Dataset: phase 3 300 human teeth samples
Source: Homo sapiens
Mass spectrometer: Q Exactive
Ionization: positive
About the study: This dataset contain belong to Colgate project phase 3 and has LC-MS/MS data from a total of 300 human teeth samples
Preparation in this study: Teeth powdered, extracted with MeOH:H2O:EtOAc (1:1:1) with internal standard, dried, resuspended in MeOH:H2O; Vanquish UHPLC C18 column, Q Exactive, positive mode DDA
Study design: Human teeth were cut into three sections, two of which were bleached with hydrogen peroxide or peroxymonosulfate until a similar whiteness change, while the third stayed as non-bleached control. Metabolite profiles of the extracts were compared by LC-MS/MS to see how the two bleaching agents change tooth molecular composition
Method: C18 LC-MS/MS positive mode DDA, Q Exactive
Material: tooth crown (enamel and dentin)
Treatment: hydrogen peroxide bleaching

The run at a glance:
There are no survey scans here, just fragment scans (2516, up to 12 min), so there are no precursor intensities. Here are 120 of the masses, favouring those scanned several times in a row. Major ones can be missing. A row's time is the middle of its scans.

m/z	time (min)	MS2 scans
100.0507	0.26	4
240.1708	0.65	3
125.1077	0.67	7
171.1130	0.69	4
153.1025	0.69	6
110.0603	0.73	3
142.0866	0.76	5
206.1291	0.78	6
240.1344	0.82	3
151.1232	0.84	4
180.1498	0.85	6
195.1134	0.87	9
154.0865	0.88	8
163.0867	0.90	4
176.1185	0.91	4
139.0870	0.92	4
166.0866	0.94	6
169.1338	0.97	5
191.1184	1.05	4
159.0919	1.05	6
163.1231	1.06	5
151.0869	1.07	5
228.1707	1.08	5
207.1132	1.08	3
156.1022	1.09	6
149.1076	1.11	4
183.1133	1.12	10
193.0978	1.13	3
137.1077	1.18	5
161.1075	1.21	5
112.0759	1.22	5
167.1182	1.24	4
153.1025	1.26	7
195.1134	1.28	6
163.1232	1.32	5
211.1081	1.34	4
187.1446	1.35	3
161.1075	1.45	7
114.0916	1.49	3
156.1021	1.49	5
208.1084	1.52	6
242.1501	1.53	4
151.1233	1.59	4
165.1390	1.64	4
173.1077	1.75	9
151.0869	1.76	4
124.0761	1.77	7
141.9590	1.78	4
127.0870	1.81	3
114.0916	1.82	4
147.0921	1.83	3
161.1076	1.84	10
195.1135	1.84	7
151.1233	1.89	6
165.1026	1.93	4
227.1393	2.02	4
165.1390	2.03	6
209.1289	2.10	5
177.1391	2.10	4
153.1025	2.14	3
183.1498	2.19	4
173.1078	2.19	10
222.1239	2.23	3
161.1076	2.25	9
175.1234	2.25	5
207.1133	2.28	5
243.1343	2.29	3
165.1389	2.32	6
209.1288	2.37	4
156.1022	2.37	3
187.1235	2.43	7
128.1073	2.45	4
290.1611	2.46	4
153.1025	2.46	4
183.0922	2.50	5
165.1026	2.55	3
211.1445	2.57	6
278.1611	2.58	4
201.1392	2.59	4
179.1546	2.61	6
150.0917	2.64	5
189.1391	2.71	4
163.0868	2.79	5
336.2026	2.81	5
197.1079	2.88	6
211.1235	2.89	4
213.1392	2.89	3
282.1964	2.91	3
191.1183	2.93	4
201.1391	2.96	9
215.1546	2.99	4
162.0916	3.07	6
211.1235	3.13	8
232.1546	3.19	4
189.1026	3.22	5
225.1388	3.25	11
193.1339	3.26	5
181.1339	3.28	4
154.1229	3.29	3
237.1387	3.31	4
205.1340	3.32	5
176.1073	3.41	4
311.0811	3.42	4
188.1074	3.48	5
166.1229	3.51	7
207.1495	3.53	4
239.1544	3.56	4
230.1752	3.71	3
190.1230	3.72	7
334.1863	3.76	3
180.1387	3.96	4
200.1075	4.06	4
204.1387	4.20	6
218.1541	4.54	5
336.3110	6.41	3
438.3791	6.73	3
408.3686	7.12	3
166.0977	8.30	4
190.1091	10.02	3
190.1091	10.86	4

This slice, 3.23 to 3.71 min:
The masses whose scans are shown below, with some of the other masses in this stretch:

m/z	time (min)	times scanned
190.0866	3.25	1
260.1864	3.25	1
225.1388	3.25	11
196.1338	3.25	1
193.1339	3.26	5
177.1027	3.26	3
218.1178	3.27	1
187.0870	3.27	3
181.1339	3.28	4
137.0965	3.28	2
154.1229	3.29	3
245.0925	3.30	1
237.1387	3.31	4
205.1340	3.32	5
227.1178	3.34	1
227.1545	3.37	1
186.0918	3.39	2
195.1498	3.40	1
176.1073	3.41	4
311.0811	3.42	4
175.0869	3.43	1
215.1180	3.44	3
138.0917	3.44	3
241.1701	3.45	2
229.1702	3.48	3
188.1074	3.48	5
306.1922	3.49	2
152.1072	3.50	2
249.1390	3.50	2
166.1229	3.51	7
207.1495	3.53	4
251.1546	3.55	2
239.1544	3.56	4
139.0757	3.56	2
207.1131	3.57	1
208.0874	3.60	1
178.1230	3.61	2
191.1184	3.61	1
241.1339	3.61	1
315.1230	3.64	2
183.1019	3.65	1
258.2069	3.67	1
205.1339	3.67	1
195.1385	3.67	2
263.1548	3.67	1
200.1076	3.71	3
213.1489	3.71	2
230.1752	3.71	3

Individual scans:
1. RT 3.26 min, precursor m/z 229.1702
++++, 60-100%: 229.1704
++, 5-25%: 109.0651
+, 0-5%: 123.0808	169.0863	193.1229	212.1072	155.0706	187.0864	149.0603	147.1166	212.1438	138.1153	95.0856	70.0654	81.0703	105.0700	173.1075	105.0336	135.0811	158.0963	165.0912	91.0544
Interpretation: Ion formula probably C15H21N2+.

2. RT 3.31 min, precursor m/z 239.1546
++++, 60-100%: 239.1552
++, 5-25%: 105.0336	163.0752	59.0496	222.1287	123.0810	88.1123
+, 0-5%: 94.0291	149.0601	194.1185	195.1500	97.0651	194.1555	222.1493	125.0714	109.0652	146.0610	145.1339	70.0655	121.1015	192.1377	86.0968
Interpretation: Precursor loses NH3 to 222.1287. Fragments with one fitting formula: 145.1339 C7H17N2O+, 121.1015 C9H13+, 88.1123 C5H14N+, 86.0968 C5H12N+.

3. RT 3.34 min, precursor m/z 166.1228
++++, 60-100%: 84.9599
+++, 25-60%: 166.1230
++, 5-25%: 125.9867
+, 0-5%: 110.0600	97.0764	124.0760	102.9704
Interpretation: Ion formula probably C10H16NO+. Some main peaks are unassigned, so the spectrum may be mixed.

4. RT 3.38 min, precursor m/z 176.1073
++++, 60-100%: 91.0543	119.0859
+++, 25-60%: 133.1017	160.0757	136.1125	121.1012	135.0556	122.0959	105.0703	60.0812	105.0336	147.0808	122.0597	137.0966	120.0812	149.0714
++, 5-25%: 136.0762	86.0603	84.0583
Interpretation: Ion formula C11H14NO+; adduct and structure open.
Assigned peaks: 160.0757: C10H10NO+ (CH4 lost); 147.0808: C10H11O+ (CH3N lost); 137.0966: C9H13O+ (C2HN lost); 136.0762: C8H10NO+ (C3H4 lost); 133.1017: C10H13+ (HNCO lost); 122.0959: C8H12N+ (C3H2O lost); 122.0597: C7H8NO+ (C4H6 lost); 121.1012: C9H13+ (C2HNO lost); 120.0812: C8H10N+ (C3H4O lost); 119.0859: C9H11+ (C2H3NO lost); 105.0703: C8H9+ (C3H5NO lost); 105.0336: C7H5O+ (C4H9N lost); 91.0543: C7H7+ (C4H7NO lost); 86.0603: C4H8NO+ (C7H6 lost); 60.0812: C3H10N+

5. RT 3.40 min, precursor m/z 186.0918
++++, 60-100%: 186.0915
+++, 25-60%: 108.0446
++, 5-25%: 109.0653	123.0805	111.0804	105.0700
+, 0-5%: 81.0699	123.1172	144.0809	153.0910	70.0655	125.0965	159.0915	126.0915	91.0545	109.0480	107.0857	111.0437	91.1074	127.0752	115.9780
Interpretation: Ion C12H12NO+, likely [M+H]+ of C12H11NO; structure open.
Assigned peaks: 186.0915: C12H12NO+ (precursor); 144.0809: C10H10N+ (C2H2O lost); 109.0653: C7H9O+ (C5H3N lost); 108.0446: C6H6NO+ (C6H6 lost); 105.0700: C8H9+ (C4H3NO lost); 91.0545: C7H7+ (C5H5NO lost); 81.0699: C6H9+; 70.0655: C4H8N+

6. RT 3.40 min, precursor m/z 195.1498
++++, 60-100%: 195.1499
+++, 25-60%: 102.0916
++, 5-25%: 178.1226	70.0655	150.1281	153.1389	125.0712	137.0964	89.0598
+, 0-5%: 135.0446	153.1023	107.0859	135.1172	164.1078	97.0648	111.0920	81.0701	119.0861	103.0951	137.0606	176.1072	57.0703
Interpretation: Ion formula C11H19N2O+; adduct and structure open.
Assigned peaks: 195.1499: C11H19N2O+ (precursor); 178.1226: C11H16NO+ (NH3 lost); 164.1078: C10H14NO+ (CH5N lost); 153.1389: C9H17N2+ (C2H2O lost); 153.1023: C8H13N2O+ (C3H6 lost); 150.1281: C10H16N+ (CH3NO lost); 137.0964: C9H13O+ (C2H6N2 lost); 135.1172: C10H15+ (CH4N2O lost); 125.0712: C6H9N2O+ (C5H10 lost); 119.0861: C9H11+ (C2H8N2O lost); 111.0920: C6H11N2+ (C5H8O lost); 107.0859: C8H11+ (C3H8N2O lost); 102.0916: C5H12NO+ (C6H7N lost); 97.0648: C6H9O+ (C5H10N2 lost); 81.0701: C6H9+; 70.0655: C4H8N+; 57.0703: C4H9+

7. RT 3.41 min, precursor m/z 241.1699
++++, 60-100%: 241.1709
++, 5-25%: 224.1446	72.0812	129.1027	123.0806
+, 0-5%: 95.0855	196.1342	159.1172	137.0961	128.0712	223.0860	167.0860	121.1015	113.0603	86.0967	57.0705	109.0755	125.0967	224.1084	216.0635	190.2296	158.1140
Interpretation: Ion formula probably C16H21N2+.

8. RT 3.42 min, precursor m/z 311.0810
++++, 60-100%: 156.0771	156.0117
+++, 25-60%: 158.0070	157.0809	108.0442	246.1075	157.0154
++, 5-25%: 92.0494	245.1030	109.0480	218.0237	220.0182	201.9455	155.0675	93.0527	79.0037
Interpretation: [M+H]+ of C12H14N4O4S, probably Sulfadimethoxine, COc1cc(NS(=O)(=O)c2ccc(N)cc2)nc(OC)n1. Likely class: Benzene and substituted derivatives.
Assigned peaks: 245.1030: C12H13N4O2+ (H2O2S lost); 220.0182: C9H6N3O2S+ (C3H9NO2 lost); 218.0237: C6H8N3O4S+ from *S(=O)(=O)Nc1cc(OC)nc(OC)n1; 156.0771: C6H10N3O2+ from *Nc1cc(OC)nc(OC)n1; 156.0117: C6H6NO2S+ from *S(=O)(=O)c1ccc(N)cc1; 108.0442: C6H6NO+; 92.0494: C6H6N+ from *c1ccc(N)cc1
Ranked candidates for C12H14N4O4S [M+H]+: Sulfadimethoxine, COc1cc(NS(=O)(=O)c2ccc(N)cc2)nc(OC)n1, p=0.77; sulphamoprine, COc1cc(OC)nc(NS(=O)(=O)c2ccc(N)cc2)n1, p=0.09; Sulfadoxine, COc1ncnc(NS(=O)(=O)c2ccc(N)cc2)c1OC, p=0.05; not listed, p=0.09

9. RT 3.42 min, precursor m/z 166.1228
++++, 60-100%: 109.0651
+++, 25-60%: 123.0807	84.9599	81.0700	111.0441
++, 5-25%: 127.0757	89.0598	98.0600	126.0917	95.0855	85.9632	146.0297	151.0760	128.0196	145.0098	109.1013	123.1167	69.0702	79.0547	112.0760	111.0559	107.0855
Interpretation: Ion formula C10H16NO+; adduct and structure open.
Assigned peaks: 126.0917: C7H12NO+ (C3H4 lost); 123.1167: C9H15+ (HNCO lost); 123.0807: C8H11O+ (C2H5N lost); 112.0760: C6H10NO+ (C4H6 lost); 109.1013: C8H13+ (C2H3NO lost); 109.0651: C7H9O+ (C3H7N lost); 107.0855: C8H11+ (C2H5NO lost); 98.0600: C5H8NO+ (C5H8 lost); 95.0855: C7H11+ (C3H5NO lost); 81.0700: C6H9+ (C4H7NO lost); 79.0547: C6H7+ (C4H9NO lost); 69.0702: C5H9+ (C5H7NO lost)

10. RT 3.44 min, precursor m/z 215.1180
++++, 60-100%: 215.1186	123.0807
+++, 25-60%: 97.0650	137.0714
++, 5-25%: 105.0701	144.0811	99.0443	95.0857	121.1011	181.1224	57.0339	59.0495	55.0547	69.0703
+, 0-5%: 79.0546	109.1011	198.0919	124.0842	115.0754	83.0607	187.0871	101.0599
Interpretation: Ion formula C13H15N2O+; adduct and structure open.
Assigned peaks: 215.1186: C13H15N2O+ (precursor); 198.0919: C13H12NO+ (NH3 lost); 144.0811: C10H10N+ (C3H5NO lost); 137.0714: C7H9N2O+ (C6H6 lost); 123.0807: C8H11O+ (C5H4N2 lost); 121.1011: C9H13+ (C4H2N2O lost); 105.0701: C8H9+; 97.0650: C6H9O+; 95.0857: C7H11+; 83.0607: C4H7N2+; 79.0546: C6H7+; 69.0703: C5H9+; 59.0495: C3H7O+; 57.0339: C3H5O+; 55.0547: C4H7+

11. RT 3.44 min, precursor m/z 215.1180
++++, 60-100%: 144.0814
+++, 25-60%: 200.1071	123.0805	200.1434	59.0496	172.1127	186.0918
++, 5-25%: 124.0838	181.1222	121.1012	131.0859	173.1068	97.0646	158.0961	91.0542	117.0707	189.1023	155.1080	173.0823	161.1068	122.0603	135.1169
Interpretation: Ion C13H15N2O+, likely [M+H]+ of C13H14N2O; structure open.
Assigned peaks: 189.1023: C11H13N2O+ (C2H2 lost); 186.0918: C12H12NO+ (CH3N lost); 173.1068: C11H13N2+ (C2H2O lost); 172.1127: C12H14N+ (HNCO lost); 161.1068: C10H13N2+ (C3H2O lost); 158.0961: C11H12N+ (C2H3NO lost); 144.0814: C10H10N+ (C3H5NO lost); 131.0859: C10H11+ (C3H4N2O lost); 123.0805: C8H11O+ (C5H4N2 lost); 122.0603: C7H8NO+ (C6H7N lost); 121.1012: C9H13+ (C4H2N2O lost); 117.0707: C9H9+ (C4H6N2O lost); 97.0646: C6H9O+; 91.0542: C7H7+; 59.0496: C3H7O+

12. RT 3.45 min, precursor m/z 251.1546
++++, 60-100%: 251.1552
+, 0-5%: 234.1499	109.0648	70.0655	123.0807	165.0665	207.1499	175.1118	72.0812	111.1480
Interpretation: Ion formula probably C17H19N2+. This scan alone may not settle the call.

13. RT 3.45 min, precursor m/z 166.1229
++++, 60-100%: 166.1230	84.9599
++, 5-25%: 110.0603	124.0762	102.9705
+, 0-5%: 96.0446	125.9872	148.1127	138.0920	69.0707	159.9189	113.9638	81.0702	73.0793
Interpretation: Ion formula probably C10H16NO+.

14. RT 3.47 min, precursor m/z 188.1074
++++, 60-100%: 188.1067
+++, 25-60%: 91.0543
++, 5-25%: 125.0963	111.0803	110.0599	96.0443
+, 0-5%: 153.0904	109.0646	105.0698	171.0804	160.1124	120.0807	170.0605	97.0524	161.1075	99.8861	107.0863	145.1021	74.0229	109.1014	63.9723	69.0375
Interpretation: Ion formula C12H14NO+; adduct and structure open.
Assigned peaks: 188.1067: C12H14NO+ (precursor); 171.0804: C12H11O+ (NH3 lost); 160.1124: C11H14N+ (CO lost); 145.1021: C11H13+ (HNCO lost); 120.0807: C8H10N+ (C4H4O lost); 111.0803: C7H11O+ (C5H3N lost); 110.0599: C6H8NO+ (C6H6 lost); 109.0646: C7H9O+ (C5H5N lost); 107.0863: C8H11+ (C4H3NO lost); 105.0698: C8H9+ (C4H5NO lost); 96.0443: C5H6NO+ (C7H8 lost); 91.0543: C7H7+ (C5H7NO lost)

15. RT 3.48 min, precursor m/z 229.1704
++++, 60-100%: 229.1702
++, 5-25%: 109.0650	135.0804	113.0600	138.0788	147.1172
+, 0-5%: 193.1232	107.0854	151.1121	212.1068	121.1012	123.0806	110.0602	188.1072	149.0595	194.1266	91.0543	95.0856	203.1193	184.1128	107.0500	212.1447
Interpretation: Precursor loses NH3 to 212.1447, C2H7N to 184.1128. Fragments with one fitting formula: 147.1172 C11H15+, 121.1012 C9H13+, 107.0854 C8H11+, 95.0856 C7H11+, 91.0543 C7H7+. Possible markers: 91.0543 (benzyl or tropylium).

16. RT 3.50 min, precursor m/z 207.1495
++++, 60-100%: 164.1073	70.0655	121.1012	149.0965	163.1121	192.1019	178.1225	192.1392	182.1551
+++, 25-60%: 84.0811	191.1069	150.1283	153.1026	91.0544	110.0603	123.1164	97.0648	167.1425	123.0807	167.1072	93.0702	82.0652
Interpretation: Ion formula probably C12H19N2O+.
Assigned peaks: 178.1225: C11H16NO+ (CH3N lost); 167.1425: C11H19O+ (CN2 lost); 164.1073: C10H14NO+ (C2H5N lost); 163.1121: C11H15O+ (CH4N2 lost); 153.1026: C8H13N2O+ (C4H6 lost); 150.1283: C10H16N+ (C2H3NO lost); 149.0965: C10H13O+ (C2H6N2 lost); 123.1164: C9H15+ (C3H4N2O lost); 123.0807: C8H11O+ (C4H8N2 lost); 121.1012: C9H13+ (C3H6N2O lost); 110.0603: C6H8NO+ (C6H11N lost); 97.0648: C6H9O+; 93.0702: C7H9+; 91.0544: C7H7+; 84.0811: C5H10N+; 82.0652: C5H8N+; 70.0655: C4H8N+
Ranked candidates for C12H18N2O [M+H]+: 1-(2-phenoxyethyl)piperazine, c1ccc(OCCN2CCNCC2)cc1, p=0.16; not listed, p=0.84

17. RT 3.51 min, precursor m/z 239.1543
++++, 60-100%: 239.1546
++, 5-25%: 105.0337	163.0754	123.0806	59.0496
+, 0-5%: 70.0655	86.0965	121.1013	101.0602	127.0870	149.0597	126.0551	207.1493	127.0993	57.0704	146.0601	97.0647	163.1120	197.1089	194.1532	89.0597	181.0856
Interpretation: Fragments with one fitting formula: 121.1013 C9H13+, 86.0965 C5H12N+, 59.0496 C3H7O+, 57.0704 C4H9+. Possible markers: 86.0965 (leucine or isoleucine immonium).

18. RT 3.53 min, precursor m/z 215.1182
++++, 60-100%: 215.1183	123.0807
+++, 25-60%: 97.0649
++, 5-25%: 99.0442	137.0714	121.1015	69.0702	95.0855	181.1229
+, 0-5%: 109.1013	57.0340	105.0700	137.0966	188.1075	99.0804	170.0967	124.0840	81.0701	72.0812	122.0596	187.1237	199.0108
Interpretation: Ion C13H15N2O+, likely [M+H]+ of C13H14N2O; structure open.
Assigned peaks: 215.1183: C13H15N2O+ (precursor); 188.1075: C12H14NO+ (HCN lost); 137.0966: C9H13O+ (C4H2N2 lost); 137.0714: C7H9N2O+ (C6H6 lost); 123.0807: C8H11O+ (C5H4N2 lost); 121.1015: C9H13+ (C4H2N2O lost); 105.0700: C8H9+; 99.0804: C6H11O+; 97.0649: C6H9O+; 95.0855: C7H11+; 69.0702: C5H9+; 57.0340: C3H5O+

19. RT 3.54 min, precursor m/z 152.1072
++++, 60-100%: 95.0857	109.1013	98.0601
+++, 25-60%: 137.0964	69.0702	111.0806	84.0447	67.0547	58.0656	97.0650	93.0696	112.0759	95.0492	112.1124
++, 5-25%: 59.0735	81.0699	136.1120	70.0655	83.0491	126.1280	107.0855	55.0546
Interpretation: Ion formula C9H14NO+; adduct and structure open.
Assigned peaks: 112.0759: C6H10NO+ (C3H4 lost); 111.0806: C7H11O+ (C2H3N lost); 109.1013: C8H13+ (HNCO lost); 107.0855: C8H11+ (CH3NO lost); 98.0601: C5H8NO+ (C4H6 lost); 97.0650: C6H9O+ (C3H5N lost); 95.0857: C7H11+ (C2H3NO lost); 95.0492: C6H7O+ (C3H7N lost); 93.0696: C7H9+ (C2H5NO lost); 84.0447: C4H6NO+ (C5H8 lost); 83.0491: C5H7O+ (C4H7N lost); 81.0699: C6H9+ (C3H5NO lost); 70.0655: C4H8N+ (C5H6O lost); 69.0702: C5H9+ (C4H5NO lost); 67.0547: C5H7+ (C4H7NO lost); 58.0656: C3H8N+ (C6H6O lost); 55.0546: C4H7+ (C5H7NO lost)

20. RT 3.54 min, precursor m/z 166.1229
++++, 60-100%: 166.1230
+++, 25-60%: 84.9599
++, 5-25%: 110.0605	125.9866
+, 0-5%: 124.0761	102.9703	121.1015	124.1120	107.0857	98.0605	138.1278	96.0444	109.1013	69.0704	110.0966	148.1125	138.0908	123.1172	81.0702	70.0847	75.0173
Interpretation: Ion formula probably C10H16NO+.

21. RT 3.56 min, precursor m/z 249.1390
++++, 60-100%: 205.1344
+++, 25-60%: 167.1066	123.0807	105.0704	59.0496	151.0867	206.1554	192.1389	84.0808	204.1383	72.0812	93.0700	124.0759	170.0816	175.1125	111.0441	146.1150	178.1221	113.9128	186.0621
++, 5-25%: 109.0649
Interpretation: Fragments with one fitting formula: 105.0704 C8H9+, 93.0700 C7H9+, 84.0808 C5H10N+, 72.0812 C4H10N+. Possible markers: 84.0808 (lysine or pipecolate immonium).

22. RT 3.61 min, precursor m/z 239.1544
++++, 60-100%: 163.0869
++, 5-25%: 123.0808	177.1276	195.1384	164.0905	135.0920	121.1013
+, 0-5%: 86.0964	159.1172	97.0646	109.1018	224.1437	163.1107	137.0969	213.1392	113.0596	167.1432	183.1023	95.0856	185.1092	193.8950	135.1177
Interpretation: Fragments with one fitting formula: 135.0920 C8H11N2+, 121.1013 C9H13+.

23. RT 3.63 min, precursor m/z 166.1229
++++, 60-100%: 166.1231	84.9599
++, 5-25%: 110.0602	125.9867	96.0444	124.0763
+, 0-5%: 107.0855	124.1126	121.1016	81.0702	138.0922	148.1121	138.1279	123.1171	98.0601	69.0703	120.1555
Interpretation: Ion formula probably C10H16NO+.

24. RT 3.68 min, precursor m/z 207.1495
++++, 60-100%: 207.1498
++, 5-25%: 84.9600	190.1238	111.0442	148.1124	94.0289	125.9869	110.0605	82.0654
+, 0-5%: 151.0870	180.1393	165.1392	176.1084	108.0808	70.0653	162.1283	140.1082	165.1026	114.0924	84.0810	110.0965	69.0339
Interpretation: Ion formula C12H19N2O+; adduct and structure open.
Assigned peaks: 207.1498: C12H19N2O+ (precursor); 190.1238: C12H16NO+ (NH3 lost); 180.1393: C11H18NO+ (HCN lost); 165.1392: C10H17N2+ (C2H2O lost); 165.1026: C9H13N2O+ (C3H6 lost); 162.1283: C11H16N+ (CH3NO lost); 151.0870: C8H11N2O+ (C4H8 lost); 148.1124: C10H14N+ (C2H5NO lost); 140.1082: C8H14NO+ (C4H5N lost); 114.0924: C6H12NO+ (C6H7N lost); 110.0965: C7H12N+ (C5H7NO lost); 110.0605: C6H8NO+ (C6H11N lost); 108.0808: C7H10N+ (C5H9NO lost); 94.0289: C5H4NO+; 84.0810: C5H10N+; 82.0654: C5H8N+; 70.0653: C4H8N+; 69.0339: C4H5O+

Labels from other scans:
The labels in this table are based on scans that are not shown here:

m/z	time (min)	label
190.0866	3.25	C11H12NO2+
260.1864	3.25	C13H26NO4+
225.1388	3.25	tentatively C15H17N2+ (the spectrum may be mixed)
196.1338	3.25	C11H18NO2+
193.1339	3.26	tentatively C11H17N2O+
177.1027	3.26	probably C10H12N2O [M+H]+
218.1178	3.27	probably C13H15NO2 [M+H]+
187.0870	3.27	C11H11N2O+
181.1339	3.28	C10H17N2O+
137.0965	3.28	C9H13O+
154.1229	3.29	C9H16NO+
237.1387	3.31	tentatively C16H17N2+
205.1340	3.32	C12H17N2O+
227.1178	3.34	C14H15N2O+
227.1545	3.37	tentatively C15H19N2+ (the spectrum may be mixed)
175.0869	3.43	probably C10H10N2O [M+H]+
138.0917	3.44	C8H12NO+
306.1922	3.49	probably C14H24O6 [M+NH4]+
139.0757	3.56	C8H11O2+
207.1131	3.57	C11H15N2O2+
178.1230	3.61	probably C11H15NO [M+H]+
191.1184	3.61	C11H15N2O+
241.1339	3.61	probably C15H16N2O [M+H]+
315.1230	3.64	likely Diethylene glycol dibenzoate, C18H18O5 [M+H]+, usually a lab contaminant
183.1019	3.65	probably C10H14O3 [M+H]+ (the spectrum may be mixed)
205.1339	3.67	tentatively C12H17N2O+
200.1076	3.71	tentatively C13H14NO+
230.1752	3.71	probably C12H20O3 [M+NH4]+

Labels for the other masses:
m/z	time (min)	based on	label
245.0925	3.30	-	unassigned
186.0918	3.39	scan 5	probably C12H11NO [M+H]+
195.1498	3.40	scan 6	C11H19N2O+
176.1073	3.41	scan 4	C11H14NO+
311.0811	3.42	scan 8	likely Sulfadimethoxine, C12H14N4O4S [M+H]+, often an added standard
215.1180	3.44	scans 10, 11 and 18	probably C13H14N2O [M+H]+
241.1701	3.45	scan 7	tentatively C16H21N2+
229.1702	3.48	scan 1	tentatively C15H21N2+
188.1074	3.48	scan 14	C12H14NO+
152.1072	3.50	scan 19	C9H14NO+
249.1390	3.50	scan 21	unassigned
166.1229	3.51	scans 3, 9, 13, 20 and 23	tentatively C10H16NO+ (the spectrum may be mixed)
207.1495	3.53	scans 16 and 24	tentatively C12H19N2O+
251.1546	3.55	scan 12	tentatively C17H19N2+
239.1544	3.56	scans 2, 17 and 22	unassigned
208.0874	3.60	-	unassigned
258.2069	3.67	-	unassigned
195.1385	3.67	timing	probably [M+H-H2O]+ of the molecule that gives 230.1752 (C12H20O3)
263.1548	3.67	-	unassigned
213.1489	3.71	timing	probably [M+H]+ of the molecule that gives 230.1752 (C12H20O3)

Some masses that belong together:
- At 3.71 min, 3 masses probably come from one molecule, C12H20O3: 230.1752 [M+NH4]+, 213.1489 [M+H]+ and 195.1385 [M+H-H2O]+.